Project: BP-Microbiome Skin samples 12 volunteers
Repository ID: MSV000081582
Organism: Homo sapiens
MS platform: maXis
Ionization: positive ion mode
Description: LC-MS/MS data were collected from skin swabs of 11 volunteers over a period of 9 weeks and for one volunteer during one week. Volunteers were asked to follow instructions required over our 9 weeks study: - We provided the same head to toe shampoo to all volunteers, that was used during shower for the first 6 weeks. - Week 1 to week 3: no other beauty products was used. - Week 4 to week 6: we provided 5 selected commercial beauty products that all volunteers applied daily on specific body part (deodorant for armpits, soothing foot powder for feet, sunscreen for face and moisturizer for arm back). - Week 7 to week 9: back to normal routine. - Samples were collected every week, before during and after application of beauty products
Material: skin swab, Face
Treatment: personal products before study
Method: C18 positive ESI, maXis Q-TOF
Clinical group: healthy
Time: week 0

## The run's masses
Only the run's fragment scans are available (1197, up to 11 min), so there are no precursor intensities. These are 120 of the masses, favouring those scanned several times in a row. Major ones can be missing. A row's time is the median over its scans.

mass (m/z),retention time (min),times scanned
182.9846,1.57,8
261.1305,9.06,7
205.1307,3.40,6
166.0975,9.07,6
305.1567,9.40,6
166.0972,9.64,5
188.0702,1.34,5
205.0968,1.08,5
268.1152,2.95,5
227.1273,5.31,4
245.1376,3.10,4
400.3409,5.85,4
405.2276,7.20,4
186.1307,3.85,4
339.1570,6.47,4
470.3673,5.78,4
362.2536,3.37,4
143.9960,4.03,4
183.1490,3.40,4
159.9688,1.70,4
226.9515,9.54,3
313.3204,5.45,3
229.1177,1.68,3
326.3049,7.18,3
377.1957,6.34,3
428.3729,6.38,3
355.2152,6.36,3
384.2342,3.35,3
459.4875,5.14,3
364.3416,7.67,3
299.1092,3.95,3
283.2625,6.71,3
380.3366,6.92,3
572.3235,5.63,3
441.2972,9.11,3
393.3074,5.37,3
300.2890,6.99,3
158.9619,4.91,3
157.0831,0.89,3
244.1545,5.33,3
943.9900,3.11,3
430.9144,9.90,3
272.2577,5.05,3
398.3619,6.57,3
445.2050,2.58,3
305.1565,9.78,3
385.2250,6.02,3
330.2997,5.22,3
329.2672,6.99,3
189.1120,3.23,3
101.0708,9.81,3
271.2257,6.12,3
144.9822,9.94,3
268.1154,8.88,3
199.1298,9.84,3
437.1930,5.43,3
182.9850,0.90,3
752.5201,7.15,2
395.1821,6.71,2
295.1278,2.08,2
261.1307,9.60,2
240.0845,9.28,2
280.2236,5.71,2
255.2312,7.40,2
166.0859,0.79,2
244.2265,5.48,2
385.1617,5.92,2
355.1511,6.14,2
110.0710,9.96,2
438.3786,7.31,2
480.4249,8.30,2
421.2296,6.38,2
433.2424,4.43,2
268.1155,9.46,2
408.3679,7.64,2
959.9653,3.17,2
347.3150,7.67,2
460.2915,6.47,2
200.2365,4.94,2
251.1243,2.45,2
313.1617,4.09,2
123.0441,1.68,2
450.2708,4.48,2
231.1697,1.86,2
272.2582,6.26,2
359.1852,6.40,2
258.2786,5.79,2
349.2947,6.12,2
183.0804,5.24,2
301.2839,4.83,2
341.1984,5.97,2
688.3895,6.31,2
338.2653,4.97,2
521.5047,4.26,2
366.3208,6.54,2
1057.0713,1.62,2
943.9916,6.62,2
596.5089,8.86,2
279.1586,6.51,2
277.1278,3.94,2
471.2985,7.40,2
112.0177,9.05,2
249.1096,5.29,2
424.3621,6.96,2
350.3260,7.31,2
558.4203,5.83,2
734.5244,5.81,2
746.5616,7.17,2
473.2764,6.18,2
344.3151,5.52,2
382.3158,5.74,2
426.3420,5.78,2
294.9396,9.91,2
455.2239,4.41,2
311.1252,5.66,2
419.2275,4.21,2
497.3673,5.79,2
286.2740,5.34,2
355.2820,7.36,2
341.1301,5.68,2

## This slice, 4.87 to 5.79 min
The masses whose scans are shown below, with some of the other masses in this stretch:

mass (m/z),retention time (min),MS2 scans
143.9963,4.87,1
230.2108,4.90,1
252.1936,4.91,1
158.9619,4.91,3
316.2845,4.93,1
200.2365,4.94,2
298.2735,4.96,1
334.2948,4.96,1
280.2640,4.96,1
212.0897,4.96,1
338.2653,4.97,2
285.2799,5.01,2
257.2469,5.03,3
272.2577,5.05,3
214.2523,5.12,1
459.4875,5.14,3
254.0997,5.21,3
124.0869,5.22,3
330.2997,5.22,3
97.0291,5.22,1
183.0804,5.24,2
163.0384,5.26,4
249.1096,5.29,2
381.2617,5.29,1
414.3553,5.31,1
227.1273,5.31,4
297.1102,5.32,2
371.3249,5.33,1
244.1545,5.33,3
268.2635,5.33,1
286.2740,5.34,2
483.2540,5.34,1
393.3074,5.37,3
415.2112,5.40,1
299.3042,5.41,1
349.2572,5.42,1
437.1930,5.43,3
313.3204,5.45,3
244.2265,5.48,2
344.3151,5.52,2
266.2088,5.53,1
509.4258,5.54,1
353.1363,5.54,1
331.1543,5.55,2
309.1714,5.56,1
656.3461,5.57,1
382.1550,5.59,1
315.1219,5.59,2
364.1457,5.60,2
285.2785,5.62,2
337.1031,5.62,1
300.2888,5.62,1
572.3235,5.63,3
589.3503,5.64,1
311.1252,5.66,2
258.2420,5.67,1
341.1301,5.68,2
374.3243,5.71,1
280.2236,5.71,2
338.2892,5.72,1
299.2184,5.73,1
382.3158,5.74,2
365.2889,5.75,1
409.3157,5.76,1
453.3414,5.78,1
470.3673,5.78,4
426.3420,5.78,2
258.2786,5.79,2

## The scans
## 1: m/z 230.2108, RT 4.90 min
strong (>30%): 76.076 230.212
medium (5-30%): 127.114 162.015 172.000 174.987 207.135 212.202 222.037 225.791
Ion formula probably C13H28NO2+.

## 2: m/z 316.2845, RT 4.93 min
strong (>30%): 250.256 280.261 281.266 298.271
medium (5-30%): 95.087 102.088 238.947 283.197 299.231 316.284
Ion formula probably C18H38NO3+. Much of the strong signal is not assigned to this ion.

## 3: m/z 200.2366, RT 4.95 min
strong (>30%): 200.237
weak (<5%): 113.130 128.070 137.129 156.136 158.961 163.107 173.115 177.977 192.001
Ion formula probably C13H30N+. A better scan would help confirm this.

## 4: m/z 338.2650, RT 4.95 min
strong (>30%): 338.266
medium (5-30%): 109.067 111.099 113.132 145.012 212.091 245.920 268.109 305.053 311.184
Ion formula probably C18H37NNaO3+. Another ion of the same compound would help confirm this. Much of the strong signal is not assigned to this ion.

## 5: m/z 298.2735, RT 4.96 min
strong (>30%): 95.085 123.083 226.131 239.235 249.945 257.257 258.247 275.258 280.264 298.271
Composition C18H36NO2+; not identified further. Much of the strong signal is not assigned to this ion.

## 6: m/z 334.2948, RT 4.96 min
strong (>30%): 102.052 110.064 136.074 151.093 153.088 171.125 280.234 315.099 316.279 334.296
Ion formula probably C18H40NO4+. A better scan would help confirm this. Much of the strong signal is not assigned to this ion.

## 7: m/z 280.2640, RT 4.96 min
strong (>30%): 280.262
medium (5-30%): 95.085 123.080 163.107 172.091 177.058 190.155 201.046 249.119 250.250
Ion formula probably C18H34NO+.

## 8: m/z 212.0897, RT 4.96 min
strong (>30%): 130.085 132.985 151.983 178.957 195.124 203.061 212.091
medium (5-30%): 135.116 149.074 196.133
Ion formula probably C8H15NNaO4+. Another ion of the same compound would help confirm this. Much of the strong signal is not assigned to this ion.

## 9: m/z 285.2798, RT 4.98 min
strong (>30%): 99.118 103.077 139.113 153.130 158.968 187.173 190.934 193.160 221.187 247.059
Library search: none. No formula scored well. Fragments with one fitting formula: 99.118 C7H15+.

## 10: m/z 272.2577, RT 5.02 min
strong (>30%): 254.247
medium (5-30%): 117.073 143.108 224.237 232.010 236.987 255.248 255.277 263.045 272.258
Ion formula probably C16H34NO2+.

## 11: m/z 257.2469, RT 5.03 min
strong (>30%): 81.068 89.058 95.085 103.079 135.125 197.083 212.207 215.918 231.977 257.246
Ion formula probably C16H33O2+. Much of the strong signal is not assigned to this ion.

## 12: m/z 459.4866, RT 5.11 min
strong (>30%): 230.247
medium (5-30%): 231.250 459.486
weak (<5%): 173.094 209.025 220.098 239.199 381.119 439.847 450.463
Ion formula probably C28H63N2O2+. A better scan would help confirm this. Confidence 0.76.
Annotated peaks: m/z 230.247 C14H32NO+; m/z 459.486 precursor

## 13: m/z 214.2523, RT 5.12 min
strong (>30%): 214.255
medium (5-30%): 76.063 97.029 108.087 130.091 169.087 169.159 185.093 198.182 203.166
Ion formula probably C14H32N+. A better scan would help confirm this.

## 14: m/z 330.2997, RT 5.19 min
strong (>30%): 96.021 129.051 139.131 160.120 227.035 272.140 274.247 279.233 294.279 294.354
Ion formula probably C19H40NO3+. Much of the strong signal is not assigned to this ion.

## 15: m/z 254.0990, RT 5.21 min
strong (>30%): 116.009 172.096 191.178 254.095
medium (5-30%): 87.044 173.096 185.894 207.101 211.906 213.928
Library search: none. No formula scored well. Fragments with one fitting formula: 87.044 C4H7O2+.

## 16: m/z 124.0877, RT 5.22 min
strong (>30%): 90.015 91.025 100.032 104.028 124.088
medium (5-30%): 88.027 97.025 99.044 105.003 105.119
Ion formula probably C6H10N3+. A better scan would help confirm this. Much of the strong signal is not assigned to this ion.

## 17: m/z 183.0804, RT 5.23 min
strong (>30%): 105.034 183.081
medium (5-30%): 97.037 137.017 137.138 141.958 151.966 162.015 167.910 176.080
Tentatively Benzophenone, O=C(c1ccccc1)c1ccccc1 (C13H10O, [M+H]+).

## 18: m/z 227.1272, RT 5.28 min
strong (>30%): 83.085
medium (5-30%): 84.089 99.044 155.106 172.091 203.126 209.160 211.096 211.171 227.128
Ion formula probably C12H19O4+. Confidence 0.70.
Ranked candidates for C12H18O4 [M+H]+: 1,6-Bis(acryloyloxy)hexane, C=CC(=O)OCCCCCCOC(=O)C=C (0.13); (3-methyl-5-prop-2-enoyloxypentyl) prop-2-enoate, C=CC(=O)OCCC(C)CCOC(=O)C=C (0.07); (2,3-dimethyl-4-prop-2-enoyloxybutyl) prop-2-enoate, C=CC(=O)OCC(C)C(C)COC(=O)C=C (0.04); not listed (0.76)
Annotated peaks: m/z 83.085 C6H11+; m/z 99.044 C5H7O2+; m/z 155.106 C9H15O2+ (C3H4O2 lost); m/z 211.096 C11H15O4+ (CH4 lost); m/z 227.128 precursor

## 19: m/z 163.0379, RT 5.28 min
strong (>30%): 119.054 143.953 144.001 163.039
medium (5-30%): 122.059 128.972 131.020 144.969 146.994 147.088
Ion formula probably C9H7O3+. A better scan would help confirm this. Much of the strong signal is not assigned to this ion.

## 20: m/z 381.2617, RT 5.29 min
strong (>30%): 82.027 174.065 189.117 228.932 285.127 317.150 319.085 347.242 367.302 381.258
Ion formula probably C20H38NaO5+. Another ion of the same compound would help confirm this. Much of the strong signal is not assigned to this ion.

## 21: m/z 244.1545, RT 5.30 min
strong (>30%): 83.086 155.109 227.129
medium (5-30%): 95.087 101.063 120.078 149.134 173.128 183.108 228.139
Ion formula probably C12H22NO4+. A better scan would help confirm this. Much of the strong signal is not assigned to this ion.

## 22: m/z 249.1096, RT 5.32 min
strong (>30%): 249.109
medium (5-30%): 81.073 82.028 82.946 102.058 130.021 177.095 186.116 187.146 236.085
Ion formula probably C12H18NaO4+. Another ion of the same compound would help confirm this.

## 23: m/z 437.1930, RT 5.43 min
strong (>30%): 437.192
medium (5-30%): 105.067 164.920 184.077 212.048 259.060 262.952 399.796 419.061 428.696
Ion formula probably C24H30NaO6+. Another ion of the same compound would help confirm this. Much of the strong signal is not assigned to this ion.

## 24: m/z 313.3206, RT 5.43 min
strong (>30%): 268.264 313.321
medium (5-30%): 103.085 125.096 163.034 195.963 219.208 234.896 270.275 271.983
Ion C19H41N2O+, likely [M+H]+ of C19H40N2O; structure open. A better scan would help confirm this. Confidence 0.76.
Annotated peaks: m/z 103.085 C4H11N2O+; m/z 125.096 C8H13O+; m/z 268.264 C17H34NO+ (C2H7N lost); m/z 313.321 precursor

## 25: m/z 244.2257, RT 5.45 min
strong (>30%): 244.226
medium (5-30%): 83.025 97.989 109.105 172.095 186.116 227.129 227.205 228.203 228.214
Ion formula probably C14H30NO2+. A better scan would help confirm this.

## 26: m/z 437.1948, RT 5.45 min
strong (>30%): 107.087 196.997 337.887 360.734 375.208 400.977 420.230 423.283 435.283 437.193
Ion formula probably C24H30NaO6+. Another ion of the same compound would help confirm this. Much of the strong signal is not assigned to this ion.

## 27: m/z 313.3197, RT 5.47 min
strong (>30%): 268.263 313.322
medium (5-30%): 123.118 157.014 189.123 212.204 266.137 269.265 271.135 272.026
Ion formula probably C19H41N2O+. A better scan would help confirm this.

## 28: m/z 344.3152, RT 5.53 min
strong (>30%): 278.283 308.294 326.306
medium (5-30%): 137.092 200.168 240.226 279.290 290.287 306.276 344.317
Composition C20H42NO3+; not identified further.

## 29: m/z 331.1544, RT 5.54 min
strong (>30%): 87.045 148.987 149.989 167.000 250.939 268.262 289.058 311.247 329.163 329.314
Ion formula probably C14H28NaO5S+. Another ion of the same compound would help confirm this. Much of the strong signal is not assigned to this ion.

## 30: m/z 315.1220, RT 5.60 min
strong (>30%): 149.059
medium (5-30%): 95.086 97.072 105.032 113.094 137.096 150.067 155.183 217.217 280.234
[M+H]+ of C18H18O5, probably Diethylene glycol dibenzoate, O=C(OCCOCCOC(=O)c1ccccc1)c1ccccc1. A better scan would help confirm this. Confidence 0.87.
Ranked candidates for C18H18O5 [M+H]+: Diethylene glycol dibenzoate, O=C(OCCOCCOC(=O)c1ccccc1)c1ccccc1 (0.87); not listed (0.13)
Annotated peaks: m/z 95.086 C7H11+; m/z 137.096 C9H13O+; m/z 149.059 C9H9O2+ (piece *CCOC(=O)c1ccccc1)

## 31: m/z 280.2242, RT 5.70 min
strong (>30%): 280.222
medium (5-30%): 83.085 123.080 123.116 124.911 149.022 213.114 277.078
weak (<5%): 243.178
Composition C15H31NNaO2+; not identified further. Confidence 0.97. Class: Fatty Acyls. Another ion of the same compound would help confirm this.
Annotated peaks: m/z 83.085 C6H11+; m/z 123.080 C8H11O+; m/z 280.222 precursor

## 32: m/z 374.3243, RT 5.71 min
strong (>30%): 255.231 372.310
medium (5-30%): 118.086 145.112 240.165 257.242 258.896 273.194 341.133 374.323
Ion formula probably C21H44NO4+. A better scan would help confirm this.

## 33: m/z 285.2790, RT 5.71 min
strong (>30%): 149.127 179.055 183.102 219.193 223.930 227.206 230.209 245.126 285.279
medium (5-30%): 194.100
Ion formula probably C18H37O2+. A better scan would help confirm this. Much of the strong signal is not assigned to this ion.

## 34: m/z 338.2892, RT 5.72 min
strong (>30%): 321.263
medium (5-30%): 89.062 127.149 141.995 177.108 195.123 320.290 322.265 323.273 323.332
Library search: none. No formula scored well. Neutral losses: NH3 to 321.263. Fragments with one fitting formula: 127.149 C9H19+.

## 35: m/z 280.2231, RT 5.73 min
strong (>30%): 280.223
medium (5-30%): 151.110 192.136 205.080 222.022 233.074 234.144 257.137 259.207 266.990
Ion formula probably C15H31NNaO2+. Another ion of the same compound would help confirm this.

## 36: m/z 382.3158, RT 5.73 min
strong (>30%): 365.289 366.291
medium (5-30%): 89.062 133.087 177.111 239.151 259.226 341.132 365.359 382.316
Ion C19H44NO6+, likely [M+NH4]+ of C19H40O6; structure open. A better scan would help confirm this. Confidence 0.92.
Ranked candidates for C19H40O6 [M+NH4]+: CC(C)CCCCCCOCCOCCOCCOCCOCCO (0.09); 3,6,9,12,15-Pentaoxatetracosan-1-ol, CCCCCCCCCOCCOCCOCCOCCOCCO (0.05); CCC(C)CCCCCOCCOCCOCCOCCOCCO (0.05); not listed (0.81)
Annotated peaks: m/z 133.087 C6H13O3+; m/z 177.111 C8H17O4+; m/z 239.151 C10H23O6+; m/z 365.289 C19H41O6+ (NH3 lost); m/z 382.316 precursor

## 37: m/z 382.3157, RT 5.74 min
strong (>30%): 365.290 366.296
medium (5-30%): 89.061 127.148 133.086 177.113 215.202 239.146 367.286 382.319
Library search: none. No formula scored well. Neutral losses: NH3 to 365.290. Fragments with one fitting formula: 127.148 C9H19+, 89.061 C4H9O2+.

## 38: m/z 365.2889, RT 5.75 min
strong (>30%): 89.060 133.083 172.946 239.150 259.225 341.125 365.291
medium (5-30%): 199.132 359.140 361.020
Comes out with scan 36, and together they fit one molecule, C19H40O6, as [M+NH4]+ there and [M+H]+ here. That would make the ion C19H41O6+.

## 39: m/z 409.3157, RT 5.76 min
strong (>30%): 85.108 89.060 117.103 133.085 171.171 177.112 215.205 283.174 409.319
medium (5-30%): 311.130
Ion formula probably C21H45O7+. Much of the strong signal is not assigned to this ion.

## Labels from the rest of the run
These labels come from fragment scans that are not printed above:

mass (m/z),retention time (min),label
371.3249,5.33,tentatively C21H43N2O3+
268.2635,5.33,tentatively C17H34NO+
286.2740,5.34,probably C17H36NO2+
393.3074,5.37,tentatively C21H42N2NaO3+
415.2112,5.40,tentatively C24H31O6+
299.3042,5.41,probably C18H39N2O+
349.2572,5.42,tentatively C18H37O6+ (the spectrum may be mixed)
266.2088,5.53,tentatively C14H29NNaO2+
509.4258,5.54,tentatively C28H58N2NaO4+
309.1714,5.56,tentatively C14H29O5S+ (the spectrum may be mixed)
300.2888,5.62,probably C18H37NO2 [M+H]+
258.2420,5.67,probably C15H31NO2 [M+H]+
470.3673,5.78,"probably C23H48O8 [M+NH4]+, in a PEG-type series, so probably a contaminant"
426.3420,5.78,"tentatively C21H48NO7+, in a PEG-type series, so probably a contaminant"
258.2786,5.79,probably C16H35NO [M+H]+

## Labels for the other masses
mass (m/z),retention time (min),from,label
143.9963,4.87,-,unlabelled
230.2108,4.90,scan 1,tentatively C13H28NO2+
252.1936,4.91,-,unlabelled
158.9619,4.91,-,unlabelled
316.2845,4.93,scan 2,tentatively C18H38NO3+ (the spectrum may be mixed)
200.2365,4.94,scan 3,tentatively C13H30N+
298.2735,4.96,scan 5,probably C18H36NO2+ (the spectrum may be mixed)
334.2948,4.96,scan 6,tentatively C18H40NO4+ (the spectrum may be mixed)
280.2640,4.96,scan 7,tentatively C18H34NO+
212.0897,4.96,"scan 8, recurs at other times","tentatively C8H15NNaO4+ (the spectrum may be mixed) (perhaps background, or a peak's tail)"
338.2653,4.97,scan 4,tentatively C18H37NNaO3+ (the spectrum may be mixed)
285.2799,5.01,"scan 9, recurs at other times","unlabelled (perhaps background, or a peak's tail)"
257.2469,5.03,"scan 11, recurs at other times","tentatively C16H33O2+ (the spectrum may be mixed) (perhaps background, or a peak's tail)"
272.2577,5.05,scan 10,tentatively C16H34NO2+
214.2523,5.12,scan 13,tentatively C14H32N+
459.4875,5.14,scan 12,tentatively C28H63N2O2+
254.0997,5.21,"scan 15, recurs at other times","unlabelled (perhaps background, or a peak's tail)"
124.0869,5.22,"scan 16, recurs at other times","tentatively C6H10N3+ (the spectrum may be mixed) (perhaps background, or a peak's tail)"
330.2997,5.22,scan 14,tentatively C19H40NO3+ (the spectrum may be mixed)
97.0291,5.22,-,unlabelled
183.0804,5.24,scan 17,"tentatively Benzophenone, C13H10O [M+H]+, usually a lab contaminant"
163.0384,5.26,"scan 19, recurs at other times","tentatively C9H7O3+ (the spectrum may be mixed) (perhaps background, or a peak's tail)"
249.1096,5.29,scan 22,tentatively C12H18NaO4+
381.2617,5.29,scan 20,tentatively C20H38NaO5+ (the spectrum may be mixed)
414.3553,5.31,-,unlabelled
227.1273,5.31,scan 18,tentatively C12H19O4+
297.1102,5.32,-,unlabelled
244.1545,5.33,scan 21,tentatively C12H22NO4+ (the spectrum may be mixed)
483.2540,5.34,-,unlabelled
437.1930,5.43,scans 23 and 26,tentatively C24H30NaO6+ (the spectrum may be mixed)
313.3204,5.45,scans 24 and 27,probably C19H40N2O [M+H]+
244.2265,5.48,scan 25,tentatively C14H30NO2+
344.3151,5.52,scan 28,probably C20H42NO3+
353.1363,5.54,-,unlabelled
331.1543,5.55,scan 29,tentatively C14H28NaO5S+ (the spectrum may be mixed)
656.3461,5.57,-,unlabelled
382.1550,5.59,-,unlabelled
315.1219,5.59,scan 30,"likely Diethylene glycol dibenzoate, C18H18O5 [M+H]+, usually a lab contaminant"
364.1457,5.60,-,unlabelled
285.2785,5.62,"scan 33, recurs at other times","tentatively C18H37O2+ (the spectrum may be mixed) (perhaps background, or a peak's tail)"
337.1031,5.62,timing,"probably [M+Na]+ of the molecule that gives 315.1219 (likely Diethylene glycol dibenzoate), usually a lab contaminant"
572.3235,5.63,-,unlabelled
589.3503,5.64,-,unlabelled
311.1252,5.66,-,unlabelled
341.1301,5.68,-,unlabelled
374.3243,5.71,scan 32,tentatively C21H44NO4+
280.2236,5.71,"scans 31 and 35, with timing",probably [M+Na]+ of the molecule that gives 258.2420 (C15H31NO2)
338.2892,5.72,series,"probably a PEG-type polymer or detergent, in a series with steps of C2H4O"
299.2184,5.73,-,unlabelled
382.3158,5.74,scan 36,"probably C19H40O6 [M+NH4]+, in a PEG-type series, so probably a contaminant"
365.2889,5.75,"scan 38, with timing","probably [M+H]+ of the molecule that gives 382.3158 (C19H40O6), in a PEG-type series, so probably a contaminant"
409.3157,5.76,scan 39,tentatively C21H45O7+ (the spectrum may be mixed)
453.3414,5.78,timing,"probably [M+H]+ of the molecule that gives 470.3673 (C23H48O8), in a PEG-type series, so probably a contaminant"

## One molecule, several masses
- At 5.59 min, 2 masses probably come from one molecule, likely Diethylene glycol dibenzoate (C18H18O5), usually a lab contaminant: 315.1219 [M+H]+ and 337.1031 [M+Na]+.
- At 5.67 min, 2 masses probably come from one molecule, C15H31NO2: 258.2420 [M+H]+ and 280.2236 [M+Na]+.
- At 5.74 min, 2 masses probably come from one molecule, C19H40O6, in a PEG-type series, so probably a contaminant: 382.3158 [M+NH4]+ and 365.2889 [M+H]+.
- At 5.78 min, 2 masses probably come from one molecule, C23H48O8, in a PEG-type series, so probably a contaminant: 470.3673 [M+NH4]+ and 453.3414 [M+H]+.